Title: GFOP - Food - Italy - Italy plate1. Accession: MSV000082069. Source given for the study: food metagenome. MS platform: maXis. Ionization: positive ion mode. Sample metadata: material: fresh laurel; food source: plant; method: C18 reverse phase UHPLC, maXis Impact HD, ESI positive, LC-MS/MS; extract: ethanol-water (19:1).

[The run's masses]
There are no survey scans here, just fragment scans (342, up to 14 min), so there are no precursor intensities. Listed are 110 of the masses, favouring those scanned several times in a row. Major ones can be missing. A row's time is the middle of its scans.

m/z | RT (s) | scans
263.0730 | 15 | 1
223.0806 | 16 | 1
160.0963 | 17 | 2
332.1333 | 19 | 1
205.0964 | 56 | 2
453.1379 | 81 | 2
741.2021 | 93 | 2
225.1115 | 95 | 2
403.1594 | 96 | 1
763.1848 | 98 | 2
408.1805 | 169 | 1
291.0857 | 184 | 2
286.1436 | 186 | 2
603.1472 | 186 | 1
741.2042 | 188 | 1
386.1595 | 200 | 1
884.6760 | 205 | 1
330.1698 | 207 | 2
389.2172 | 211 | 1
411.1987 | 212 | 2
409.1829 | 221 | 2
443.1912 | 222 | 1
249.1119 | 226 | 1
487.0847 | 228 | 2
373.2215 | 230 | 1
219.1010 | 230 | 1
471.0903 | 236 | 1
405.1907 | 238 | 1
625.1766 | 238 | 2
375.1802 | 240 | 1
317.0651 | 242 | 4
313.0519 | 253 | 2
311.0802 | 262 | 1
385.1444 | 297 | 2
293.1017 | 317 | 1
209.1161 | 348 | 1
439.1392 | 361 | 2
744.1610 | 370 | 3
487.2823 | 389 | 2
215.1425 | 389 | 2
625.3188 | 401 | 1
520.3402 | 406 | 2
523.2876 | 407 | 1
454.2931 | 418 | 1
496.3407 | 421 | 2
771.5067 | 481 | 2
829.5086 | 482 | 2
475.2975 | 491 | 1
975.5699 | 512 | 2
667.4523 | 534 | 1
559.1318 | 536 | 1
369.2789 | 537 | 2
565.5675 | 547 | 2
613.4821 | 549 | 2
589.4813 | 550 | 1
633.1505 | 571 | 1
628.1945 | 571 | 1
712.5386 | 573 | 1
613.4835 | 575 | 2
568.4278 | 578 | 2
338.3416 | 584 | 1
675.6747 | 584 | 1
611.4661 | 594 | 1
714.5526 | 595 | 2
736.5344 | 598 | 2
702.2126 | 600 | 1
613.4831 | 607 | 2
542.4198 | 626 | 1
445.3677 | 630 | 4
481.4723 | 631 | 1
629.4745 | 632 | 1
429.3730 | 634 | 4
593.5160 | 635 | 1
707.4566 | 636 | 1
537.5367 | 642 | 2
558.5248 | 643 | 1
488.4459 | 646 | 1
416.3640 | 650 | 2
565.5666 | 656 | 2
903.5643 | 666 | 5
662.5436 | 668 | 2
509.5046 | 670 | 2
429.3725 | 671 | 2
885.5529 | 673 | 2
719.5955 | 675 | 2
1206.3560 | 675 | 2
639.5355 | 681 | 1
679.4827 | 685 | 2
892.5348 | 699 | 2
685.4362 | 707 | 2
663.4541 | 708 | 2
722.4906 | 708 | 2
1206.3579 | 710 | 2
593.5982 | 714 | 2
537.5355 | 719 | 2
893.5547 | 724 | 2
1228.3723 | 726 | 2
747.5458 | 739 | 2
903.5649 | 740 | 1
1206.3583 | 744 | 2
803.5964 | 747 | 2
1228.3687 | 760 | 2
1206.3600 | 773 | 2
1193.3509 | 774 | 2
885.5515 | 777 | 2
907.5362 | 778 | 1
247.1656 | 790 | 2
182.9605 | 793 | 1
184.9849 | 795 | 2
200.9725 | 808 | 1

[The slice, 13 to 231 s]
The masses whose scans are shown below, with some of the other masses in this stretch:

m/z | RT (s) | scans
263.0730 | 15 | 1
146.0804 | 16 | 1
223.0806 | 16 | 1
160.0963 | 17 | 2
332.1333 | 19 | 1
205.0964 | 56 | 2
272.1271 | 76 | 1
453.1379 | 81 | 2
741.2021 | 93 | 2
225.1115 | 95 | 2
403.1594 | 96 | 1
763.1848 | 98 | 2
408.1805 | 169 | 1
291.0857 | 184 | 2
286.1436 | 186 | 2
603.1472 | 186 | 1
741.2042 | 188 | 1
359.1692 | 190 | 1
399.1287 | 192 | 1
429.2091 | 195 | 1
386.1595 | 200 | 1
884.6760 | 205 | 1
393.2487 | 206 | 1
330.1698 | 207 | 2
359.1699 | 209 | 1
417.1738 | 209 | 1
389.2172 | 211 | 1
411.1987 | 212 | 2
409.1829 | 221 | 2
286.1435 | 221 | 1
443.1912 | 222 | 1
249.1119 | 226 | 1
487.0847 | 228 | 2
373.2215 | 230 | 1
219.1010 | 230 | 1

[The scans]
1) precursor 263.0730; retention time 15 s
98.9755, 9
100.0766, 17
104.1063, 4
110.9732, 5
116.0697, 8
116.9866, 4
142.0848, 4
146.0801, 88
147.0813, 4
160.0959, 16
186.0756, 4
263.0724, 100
Small ions: 116.0697 C5H10NO2+.

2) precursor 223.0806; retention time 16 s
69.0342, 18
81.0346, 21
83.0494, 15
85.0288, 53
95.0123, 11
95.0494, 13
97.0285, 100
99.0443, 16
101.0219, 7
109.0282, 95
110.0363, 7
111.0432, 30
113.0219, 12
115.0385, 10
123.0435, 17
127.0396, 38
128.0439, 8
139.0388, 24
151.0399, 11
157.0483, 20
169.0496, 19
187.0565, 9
Ion C8H15O7+, likely [M+H]+ of C8H14O7; structure open. Estimated probability 0.77.
Annotated peaks:
  69.0342 C4H5O+ (C4H10O6 lost)
  83.0494 C5H7O+ (C3H8O6 lost)
  85.0288 C4H5O2+ (C4H10O5 lost)
  95.0123 C5H3O2+
  95.0494 C6H7O+
  97.0285 C5H5O2+
  99.0443 C5H7O2+ (C3H8O5 lost)
  101.0219 C4H5O3+ (C4H10O4 lost)
  109.0282 C6H5O2+
  111.0432 C6H7O2+
  113.0219 C5H5O3+
  115.0385 C5H7O3+ (C3H8O4 lost)
  123.0435 C7H7O2+
  139.0388 C7H7O3+
  157.0483 C7H9O4+
  169.0496 C8H9O4+ (3 H2O lost)

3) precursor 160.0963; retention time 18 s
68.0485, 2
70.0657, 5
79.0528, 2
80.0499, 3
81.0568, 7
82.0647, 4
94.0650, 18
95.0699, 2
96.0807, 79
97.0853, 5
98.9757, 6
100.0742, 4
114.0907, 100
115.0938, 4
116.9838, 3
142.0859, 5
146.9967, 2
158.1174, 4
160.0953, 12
Composition C7H14NO3+; not identified further. Estimated probability 1.00. Likely class: Carboxylic acids and derivatives.
Annotated peaks:
  70.0657 C4H8N+ (C3H6O3 lost)
  82.0647 C5H8N+ (C2H6O3 lost)
  94.0650 C6H8N+
  96.0807 C6H10N+ (CH2O2 + H2O lost)
  100.0742 C5H10NO+ (C2H4O2 lost)
  114.0907 C6H12NO+ (CH2O2 lost)
  142.0859 C7H12NO2+ (H2O lost)
  160.0953 C7H14NO3+ (precursor)

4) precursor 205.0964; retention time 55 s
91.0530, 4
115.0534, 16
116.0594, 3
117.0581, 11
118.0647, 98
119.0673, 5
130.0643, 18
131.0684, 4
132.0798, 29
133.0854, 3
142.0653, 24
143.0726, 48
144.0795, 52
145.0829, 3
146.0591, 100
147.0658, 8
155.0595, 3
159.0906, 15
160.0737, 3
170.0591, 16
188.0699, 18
[M+H]+, C11H12N2O2, NC(Cc1c[nH]c2ccccc12)C(=O)O, Tryptophan [level 2]. (Organoheterocyclic compounds / Indoles and derivatives).
Annotated peaks:
  91.0530 C7H7+ (C4H6N2O2 lost)
  115.0534 C9H7+ (C2H6N2O2 lost)
  118.0647 C8H8N+ (piece *c1c[nH]c2ccccc12)
  130.0643 C9H8N+ indolylmethyl (quinolinium)
  132.0798 C9H10N+ (piece *Cc1c[nH]c2ccccc12)
  142.0653 C10H8N+ (CH5NO2 lost)
  143.0726 C10H9N+•
  144.0795 C10H10N+ (CH3NO2 lost)
  146.0591 C9H8NO+ (C2H5NO lost)
  159.0906 C10H11N2+ tryptophan immonium
  170.0591 C11H8NO+ (H2O + NH3 lost)
  188.0699 C11H10NO2+ (NH3 lost)

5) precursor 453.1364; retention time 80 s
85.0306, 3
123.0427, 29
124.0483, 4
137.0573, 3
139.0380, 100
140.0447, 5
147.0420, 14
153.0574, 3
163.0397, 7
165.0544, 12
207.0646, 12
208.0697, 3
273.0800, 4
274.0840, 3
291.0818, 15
Ion C21H25O11+, likely [M+H]+ of C21H24O11; structure open. Estimated probability 0.99. Likely class: Flavonoids.
Annotated peaks:
  123.0427 C7H7O2+
  139.0380 C7H7O3+
  165.0544 C9H9O3+
  207.0646 C11H11O4+
  273.0800 C8H17O10+ (C13H8O lost)
Candidates for C21H24O11 [M+H]+, with the chance of each:
  Catechin 7-O-glucopyranoside, OCC1OC(Oc2cc(O)c3c(c2)OC(c2ccc(O)c(O)c2)C(O)C3)C(O)C(O)C1O 50%
  Catechin-5-O-glucoside, OCC1OC(Oc2cc(O)cc3c2CC(O)C(c2ccc(O)c(O)c2)O3)C(O)C(O)C1O 17%
  Catechin 4'-O-glucopyranoside, OCC1OC(Oc2ccc(C3Oc4cc(O)cc(O)c4CC3O)cc2O)C(O)C(O)C1O 7%
  Catechin 3'-glucoside, OCC1OC(Oc2cc(C3Oc4cc(O)cc(O)c4CC3O)ccc2O)C(O)C(O)C1O 5%
  other 21%

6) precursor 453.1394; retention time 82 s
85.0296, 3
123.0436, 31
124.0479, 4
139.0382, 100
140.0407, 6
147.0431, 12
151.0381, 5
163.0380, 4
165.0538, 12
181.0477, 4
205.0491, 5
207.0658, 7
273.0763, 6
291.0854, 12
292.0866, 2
[M+H]+ of C21H24O11; a weak lead is Catechin 7-O-glucopyranoside, OCC1OC(Oc2cc(O)c3c(c2)OC(c2ccc(O)c(O)c2)C(O)C3)C(O)C(O)C1O or something close to it. Estimated probability 0.50. Likely class: Flavonoids.
Annotated peaks:
  123.0436 C7H7O2+
  139.0382 C7H7O3+
  147.0431 C9H7O2+
  151.0381 C8H7O3+
  165.0538 C9H9O3+
  205.0491 C11H9O4+
  273.0763 C15H13O5+ (C6H12O6 lost)
  291.0854 C15H15O6+ (C6H10O5 lost)

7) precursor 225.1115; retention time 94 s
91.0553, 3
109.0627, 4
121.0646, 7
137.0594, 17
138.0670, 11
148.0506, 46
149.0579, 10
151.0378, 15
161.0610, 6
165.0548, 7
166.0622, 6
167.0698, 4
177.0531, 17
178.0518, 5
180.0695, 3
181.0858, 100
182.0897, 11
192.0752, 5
[M+H]+ of C12H16O4; best candidate, uncertain: 3-(3,4,5-trimethoxyphenyl)propanal, COc1cc(CCC=O)cc(OC)c1OC. Estimated probability 0.54. Likely class: Phenol ethers.
Annotated peaks:
  121.0646 C8H9O+ (C4H8O3 lost)
  137.0594 C8H9O2+ (C4H8O2 lost)
  138.0670 C8H10O2+•
  148.0506 C9H8O2+•
  151.0378 C8H7O3+ (C4H10O lost)
  165.0548 C9H9O3+ (C3H8O lost)
  167.0698 C9H11O3+ (C3H6O lost)
  177.0531 C10H9O3+
  181.0858 C10H13O3+ (C2H4O lost)
Candidates for C12H16O4 [M+H]+, with the chance of each:
  3-(3,4,5-trimethoxyphenyl)propanal, COc1cc(CCC=O)cc(OC)c1OC 54%
  other 46%

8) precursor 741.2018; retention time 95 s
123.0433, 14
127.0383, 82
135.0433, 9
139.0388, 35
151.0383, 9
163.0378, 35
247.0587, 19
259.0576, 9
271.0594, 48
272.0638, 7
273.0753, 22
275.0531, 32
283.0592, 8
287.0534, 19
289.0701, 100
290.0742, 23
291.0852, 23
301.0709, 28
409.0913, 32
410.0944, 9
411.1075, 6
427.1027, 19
Ion C36H37O17+, likely [M+H]+ of C36H36O17; structure open. Estimated probability 0.97. Likely class: Flavonoids.
Annotated peaks:
  123.0433 C7H7O2+
  127.0383 C6H7O3+
  135.0433 C8H7O2+
  139.0388 C7H7O3+
  151.0383 C8H7O3+
  163.0378 C9H7O3+
  247.0587 C13H11O5+
  259.0576 C14H11O5+
  271.0594 C15H11O5+
  273.0753 C15H13O5+
  275.0531 C14H11O6+
  283.0592 C16H11O5+
  287.0534 C15H11O6+
  289.0701 C15H13O6+
  291.0852 C15H15O6+
  301.0709 C16H13O6+
  409.0913 C22H17O8+
  411.1075 C22H19O8+
  427.1027 C22H19O9+
Candidates for C36H36O17 [M+H]+, with the chance of each:
  7-O-Glucopyranosylcatechin-(4alpha->8)-catechin, OCC1OC(Oc2cc(O)c3c(c2)OC(c2ccc(O)c(O)c2)C(O)C3c2c(O)cc(O)c3c2OC(c2ccc(O)c(O)c2)C(O)C3)C(O)C(O)C1O 6%
  OCC1OC(OC2C(c3ccc(O)c(O)c3)Oc3cc(O)cc(O)c3C2c2c(O)cc(O)c3c2OC(c2ccc(O)c(O)c2)C(O)C3)C(O)C(O)C1O 5%
  other 89%

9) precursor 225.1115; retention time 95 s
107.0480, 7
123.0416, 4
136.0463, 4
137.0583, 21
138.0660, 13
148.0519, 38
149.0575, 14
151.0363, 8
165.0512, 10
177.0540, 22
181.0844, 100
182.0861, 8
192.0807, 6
[M+H]+ of C12H16O4; best candidate, uncertain: 3-(3,4,5-trimethoxyphenyl)propanal, COc1cc(CCC=O)cc(OC)c1OC. Estimated probability 0.54. Likely class: Phenol ethers.
Annotated peaks:
  107.0480 C7H7O+ (C5H10O3 lost)
  137.0583 C8H9O2+ (C4H8O2 lost)
  138.0660 C8H10O2+•
  148.0519 C9H8O2+•
  177.0540 C10H9O3+
  181.0844 C10H13O3+ (C2H4O lost)
Candidates for C12H16O4 [M+H]+, with the chance of each:
  3-(3,4,5-trimethoxyphenyl)propanal, COc1cc(CCC=O)cc(OC)c1OC 54%
  other 46%

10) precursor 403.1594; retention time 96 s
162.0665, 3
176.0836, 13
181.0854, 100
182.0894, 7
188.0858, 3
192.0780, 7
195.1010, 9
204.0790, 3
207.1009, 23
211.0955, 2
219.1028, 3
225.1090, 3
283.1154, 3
Tentative composition C18H27O10+. Estimated probability 0.62.
Annotated peaks:
  176.0836 C11H12O2+•
  181.0854 C10H13O3+
  195.1010 C11H15O3+
  207.1009 C12H15O3+ (C6H12O7 lost)

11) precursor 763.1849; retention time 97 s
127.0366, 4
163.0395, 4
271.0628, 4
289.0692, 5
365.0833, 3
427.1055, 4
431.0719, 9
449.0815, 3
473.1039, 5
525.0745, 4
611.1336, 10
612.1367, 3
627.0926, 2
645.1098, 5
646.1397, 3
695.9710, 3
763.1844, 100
Elutes with scan 8, and the two masses fit one molecule, C36H36O17, as [M+H]+ there and [M+Na]+ here. That would make the ion C36H36NaO17+.
Annotated peaks:
  127.0366 C4H8NaO3+
  289.0692 C15H13O6+
  449.0815 C22H18NaO9+
  525.0745 C27H18NaO10+
  645.1098 C29H25O17+ (C7H11Na lost)
  763.1844 C36H36NaO17+ (precursor)
Candidates for C36H36O17 [M+Na]+, with the chance of each:
  8-Glucopyranosylprocyanidin B2, OCC1OC(c2c(O)cc(O)c3c2OC(c2ccc(O)c(O)c2)C(O)C3c2c(O)cc(O)c3c2OC(c2ccc(O)c(O)c2)C(O)C3)C(O)C(O)C1O 10%
  6-Glucopyranosylprocyanidin B1, OCC1OC(c2c(O)cc3c(c2O)C(c2c(O)cc(O)c4c2OC(c2ccc(O)c(O)c2)C(O)C4)C(O)C(c2ccc(O)c(O)c2)O3)C(O)C(O)C1O 7%
  other 83%

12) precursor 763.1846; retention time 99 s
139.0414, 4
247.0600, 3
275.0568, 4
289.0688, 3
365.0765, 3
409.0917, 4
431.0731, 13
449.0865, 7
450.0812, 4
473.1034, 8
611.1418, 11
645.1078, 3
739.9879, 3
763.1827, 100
Comes out with scan 8, and together they fit one molecule, C36H36O17, as [M+H]+ there and [M+Na]+ here. The ion is then C36H36NaO17+.
Annotated peaks:
  247.0600 C13H11O5+
  365.0765 C22H14NaO4+
  763.1827 C36H36NaO17+ (precursor)
Candidates for C36H36O17 [M+Na]+, with the chance of each:
  8-Glucopyranosylprocyanidin B2, OCC1OC(c2c(O)cc(O)c3c2OC(c2ccc(O)c(O)c2)C(O)C3c2c(O)cc(O)c3c2OC(c2ccc(O)c(O)c2)C(O)C3)C(O)C(O)C1O 8%
  6-Glucopyranosylprocyanidin B1, OCC1OC(c2c(O)cc3c(c2O)C(c2c(O)cc(O)c4c2OC(c2ccc(O)c(O)c2)C(O)C4)C(O)C(c2ccc(O)c(O)c2)O3)C(O)C(O)C1O 5%
  other 87%

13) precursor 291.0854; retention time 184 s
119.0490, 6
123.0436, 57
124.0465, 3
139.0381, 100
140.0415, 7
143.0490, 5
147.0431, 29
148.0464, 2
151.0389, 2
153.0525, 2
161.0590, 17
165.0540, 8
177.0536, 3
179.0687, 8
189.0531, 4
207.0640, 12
Neutral formula C15H14O6 ([M+H]+); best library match epicatechin, SMILES C1(O)Cc2c(O)cc(O)cc2OC1c1ccc(O)c(O)c1. Alternative with the same formula: 3`,4,4`,5,7-Pentahydroxyflavan (Oc1cc(O)c2c(c1)OC(c1ccc(O)c(O)c1)CC2O). Class: Phenylpropanoids and polyketides / Flavonoids.
Annotated peaks:
  119.0490 C8H7O+ (C7H8O5 lost)
  123.0436 C7H7O2+ (C8H8O4 lost)
  139.0381 C7H7O3+ (C8H8O3 lost)
  143.0490 C10H7O+ (C5H8O5 lost)
  147.0431 C9H7O2+ (C6H8O4 lost)
  151.0389 C8H7O3+ (C7H8O3 lost)
  161.0590 C10H9O2+ (C5H6O4 lost)
  165.0540 C9H9O3+ (C6H6O3 lost)
  177.0536 C10H9O3+ (C5H6O3 lost)
  179.0687 C10H11O3+ (C5H4O3 lost)
  189.0531 C11H9O3+ (C4H6O3 lost)
  207.0640 C11H11O4+ (C4H4O2 lost)

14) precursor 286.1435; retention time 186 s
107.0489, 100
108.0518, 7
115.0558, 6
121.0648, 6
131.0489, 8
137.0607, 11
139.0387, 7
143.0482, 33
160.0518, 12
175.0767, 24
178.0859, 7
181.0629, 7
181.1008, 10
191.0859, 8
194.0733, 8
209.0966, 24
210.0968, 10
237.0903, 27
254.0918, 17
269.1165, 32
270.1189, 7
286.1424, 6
Coclaurine, C17H19NO3, [M+H]+, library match (level 2). SMILES COc1cc2c(cc1O)C(Cc1ccc(O)cc1)NCC2. (Isoquinolines and derivatives).
Annotated peaks:
  107.0489 C7H7O+ hydroxybenzyl
  121.0648 C8H9O+ (C9H11NO2 lost)
  131.0489 C9H7O+ (C8H13NO2 lost)
  143.0482 C10H7O+ (C7H13NO2 lost)
  160.0518 C10H8O2+•
  178.0859 C10H12NO2+ (piece *C1NCCc2cc(OC)c(O)cc21)
  181.0629 C13H9O+ (C4H11NO2 lost)
  181.1008 C14H13+ (C3H7NO3 lost)
  191.0859 C15H11+
  209.0966 C15H13O+ (C2H7NO2 lost)
  237.0903 C16H13O2+
  254.0918 C16H14O3+•
  269.1165 C17H17O3+ (NH3 lost)
  286.1424 C17H20NO3+ (precursor)

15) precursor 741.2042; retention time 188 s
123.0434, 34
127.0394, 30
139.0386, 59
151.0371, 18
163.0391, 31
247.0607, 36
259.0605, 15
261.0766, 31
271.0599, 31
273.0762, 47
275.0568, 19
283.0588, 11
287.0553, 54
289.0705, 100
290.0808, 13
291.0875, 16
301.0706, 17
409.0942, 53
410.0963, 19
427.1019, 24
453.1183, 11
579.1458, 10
Ion C36H37O17+, likely [M+H]+ of C36H36O17; structure open. Estimated probability 0.95. Likely class: Flavonoids.
Annotated peaks:
  123.0434 C7H7O2+
  127.0394 C6H7O3+
  139.0386 C7H7O3+
  163.0391 C9H7O3+
  247.0607 C13H11O5+
  259.0605 C14H11O5+
  271.0599 C15H11O5+
  273.0762 C15H13O5+
  283.0588 C16H11O5+
  287.0553 C15H11O6+
  289.0705 C15H13O6+
  301.0706 C16H13O6+
  409.0942 C15H21O13+
  427.1019 C22H19O9+
  453.1183 C24H21O9+
  579.1458 C30H27O12+ (C6H10O5 lost)
Candidates for C36H36O17 [M+H]+, with the chance of each:
  7-O-Glucopyranosylcatechin-(4alpha->8)-catechin, OCC1OC(Oc2cc(O)c3c(c2)OC(c2ccc(O)c(O)c2)C(O)C3c2c(O)cc(O)c3c2OC(c2ccc(O)c(O)c2)C(O)C3)C(O)C(O)C1O 6%
  OCC1OC(OC2C(c3ccc(O)c(O)c3)Oc3cc(O)cc(O)c3C2c2c(O)cc(O)c3c2OC(c2ccc(O)c(O)c2)C(O)C3)C(O)C(O)C1O 5%
  other 89%

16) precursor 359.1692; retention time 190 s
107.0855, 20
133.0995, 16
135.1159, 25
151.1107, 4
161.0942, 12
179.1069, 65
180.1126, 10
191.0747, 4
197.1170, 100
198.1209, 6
Ion C17H27O8+, likely [M+H]+ of C17H26O8; structure open. Estimated probability 0.99.
Annotated peaks:
  107.0855 C8H11+
  135.1159 C10H15+
  179.1069 C11H15O2+ (C6H12O6 lost)
  197.1170 C11H17O3+ (C6H10O5 lost)
Candidates for C17H26O8 [M+H]+, with the chance of each:
  CC1(C)CC(OC2OC(CO)C(O)C(O)C2O)CC2(C)OC(=O)C=C12 49%
  other 51%

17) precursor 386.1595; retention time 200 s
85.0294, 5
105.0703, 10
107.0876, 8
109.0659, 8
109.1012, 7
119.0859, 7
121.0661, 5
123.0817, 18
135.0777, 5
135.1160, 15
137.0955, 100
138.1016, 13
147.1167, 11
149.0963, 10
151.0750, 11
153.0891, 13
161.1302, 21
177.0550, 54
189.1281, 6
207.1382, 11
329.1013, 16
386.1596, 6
Small ions: 149.0963 C10H13O+, 147.1167 C11H15+, 135.1160 C10H15+, 119.0859 C9H11+, 109.1012 C8H13+, 105.0703 C8H9+.

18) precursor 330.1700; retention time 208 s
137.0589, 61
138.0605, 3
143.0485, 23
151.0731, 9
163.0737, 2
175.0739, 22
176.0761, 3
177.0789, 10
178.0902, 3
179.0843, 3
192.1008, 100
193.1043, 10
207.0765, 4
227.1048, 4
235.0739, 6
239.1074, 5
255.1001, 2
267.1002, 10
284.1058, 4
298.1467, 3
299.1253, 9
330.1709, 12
Reticuline, C19H23NO4, [M+H]+, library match (level 2). SMILES COc1ccc(CC2c3cc(O)c(OC)cc3CCN2C)cc1O No standard was run, so an isomer is possible. Class: Organoheterocyclic compounds > Isoquinolines and derivatives.
Annotated peaks:
  137.0589 C8H9O2+ (piece *Cc1ccc(OC)c(O)c1)
  143.0485 C10H7O+ (C9H17NO3 lost)
  163.0737 C10H11O2+ (C9H13NO2 lost)
  175.0739 C11H11O2+ (C8H13NO2 lost)
  192.1008 C11H14NO2+ (piece *C1c2cc(O)c(OC)cc2CCN1C)
  227.1048 C15H15O2+ (C4H9NO2 lost)
  235.0739 C16H11O2+
  255.1001 C16H15O3+ (C3H9NO lost)
  267.1002 C17H15O3+
  299.1253 C18H19O4+ (CH5N lost)
  330.1709 C19H24NO4+ (precursor)

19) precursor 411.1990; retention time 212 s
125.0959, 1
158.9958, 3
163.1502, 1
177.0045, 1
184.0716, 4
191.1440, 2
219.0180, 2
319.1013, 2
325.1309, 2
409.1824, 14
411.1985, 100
Composition C19H32NaO8+; not identified further. This ion alone may not settle the call.

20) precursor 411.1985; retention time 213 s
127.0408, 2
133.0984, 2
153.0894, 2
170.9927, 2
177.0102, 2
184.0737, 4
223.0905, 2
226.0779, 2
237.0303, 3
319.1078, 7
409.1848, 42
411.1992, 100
Composition C19H32NaO8+; not identified further. This ion alone may not settle the call.

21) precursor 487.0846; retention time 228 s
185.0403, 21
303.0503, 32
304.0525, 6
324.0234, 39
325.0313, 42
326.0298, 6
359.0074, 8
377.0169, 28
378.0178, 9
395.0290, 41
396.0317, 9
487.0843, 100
Hyperoside, O=c1c(OC2OC(CO)C(O)C(O)C2O)c(-c2ccc(O)c(O)c2)oc2cc(O)cc(O)c12 or a close isomer (C21H20O12, [M+Na]+). Estimated probability 0.95. Likely class: Flavonoids.
Annotated peaks:
  185.0403 C6H10NaO5+
  303.0503 C15H11O7+ (C6H9NaO5 lost)
  324.0234 C15H9NaO7+•
  325.0313 C15H10NaO7+ (C6H10O5 lost)
  487.0843 C21H20NaO12+ (precursor)
Candidates for C21H20O12 [M+Na]+, with the chance of each:
  Hyperoside, O=c1c(OC2OC(CO)C(O)C(O)C2O)c(-c2ccc(O)c(O)c2)oc2cc(O)cc(O)c12 41%
  Spiraeoside, O=c1c(O)c(-c2ccc(OC3OC(CO)C(O)C(O)C3O)c(O)c2)oc2cc(O)cc(O)c12 4%
  other 55%

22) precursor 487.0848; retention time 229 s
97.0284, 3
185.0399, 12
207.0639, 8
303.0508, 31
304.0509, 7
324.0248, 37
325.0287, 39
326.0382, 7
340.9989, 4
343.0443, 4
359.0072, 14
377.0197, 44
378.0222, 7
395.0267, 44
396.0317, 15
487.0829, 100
Composition C21H20NaO12+; not identified further. Estimated probability 1.00. Likely class: Flavonoids.
Annotated peaks:
  97.0284 C5H5O2+
  207.0639 C11H11O4+
  303.0508 C15H11O7+ (C6H9NaO5 lost)
  324.0248 C15H9NaO7+•
  325.0287 C15H10NaO7+ (C6H10O5 lost)
  326.0382 C15H11NaO7+•
  343.0443 C17H11O8+ (C4H9NaO4 lost)
  487.0829 C21H20NaO12+ (precursor)

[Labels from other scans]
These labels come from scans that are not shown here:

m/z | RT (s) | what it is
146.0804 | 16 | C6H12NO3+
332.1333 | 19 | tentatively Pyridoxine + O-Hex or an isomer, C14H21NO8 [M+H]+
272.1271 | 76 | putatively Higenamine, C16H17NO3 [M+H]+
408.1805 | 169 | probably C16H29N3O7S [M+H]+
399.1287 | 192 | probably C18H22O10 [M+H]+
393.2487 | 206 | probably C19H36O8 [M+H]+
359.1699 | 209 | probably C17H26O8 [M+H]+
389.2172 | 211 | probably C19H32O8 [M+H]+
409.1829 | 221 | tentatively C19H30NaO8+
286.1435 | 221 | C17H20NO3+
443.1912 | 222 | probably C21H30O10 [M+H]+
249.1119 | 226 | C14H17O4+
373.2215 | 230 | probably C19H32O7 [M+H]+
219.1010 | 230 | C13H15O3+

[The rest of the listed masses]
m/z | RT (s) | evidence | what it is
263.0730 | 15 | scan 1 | unassigned
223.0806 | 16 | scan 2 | probably C8H14O7 [M+H]+
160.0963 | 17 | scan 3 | C7H14NO3+
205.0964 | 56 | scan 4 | putatively Tryptophan, C11H12N2O2 [M+H]+
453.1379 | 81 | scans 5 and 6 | tentatively Catechin 7-O-glucopyranoside or an isomer, C21H24O11 [M+H]+
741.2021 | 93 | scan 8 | probably C36H36O17 [M+H]+
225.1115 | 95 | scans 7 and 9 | tentatively 3-(3,4,5-trimethoxyphenyl)propanal, C12H16O4 [M+H]+
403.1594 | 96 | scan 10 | tentatively C18H27O10+
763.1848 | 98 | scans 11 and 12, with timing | probably [M+Na]+ of the molecule that gives 741.2021 (C36H36O17)
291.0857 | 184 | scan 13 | putatively epicatechin or an isomer, C15H14O6 [M+H]+
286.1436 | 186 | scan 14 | putatively Coclaurine, C17H19NO3 [M+H]+
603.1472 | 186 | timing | probably [2M+Na]+ of the molecule that gives 291.0857 (putatively epicatechin or an isomer)
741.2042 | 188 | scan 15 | probably C36H36O17 [M+H]+
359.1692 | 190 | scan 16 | probably C17H26O8 [M+H]+
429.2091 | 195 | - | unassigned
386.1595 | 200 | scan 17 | unassigned
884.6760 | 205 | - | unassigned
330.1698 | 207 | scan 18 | putatively Reticuline, C19H23NO4 [M+H]+
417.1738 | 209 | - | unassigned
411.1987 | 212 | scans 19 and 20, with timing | probably [M+Na]+ of the molecule that gives 389.2172 (C19H32O8)
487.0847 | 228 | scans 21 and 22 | Hyperoside or an isomer, C21H20O12 [M+Na]+

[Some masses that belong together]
- At 93 s, 2 masses probably come from one molecule, C36H36O17: 741.2021 [M+H]+ and 763.1848 [M+Na]+.
- At 184 s, 2 masses probably come from one molecule, putatively epicatechin or an isomer (C15H14O6): 291.0857 [M+H]+ and 603.1472 [2M+Na]+.
- At 211 s, 2 masses probably come from one molecule, C19H32O8: 389.2172 [M+H]+ and 411.1987 [M+Na]+.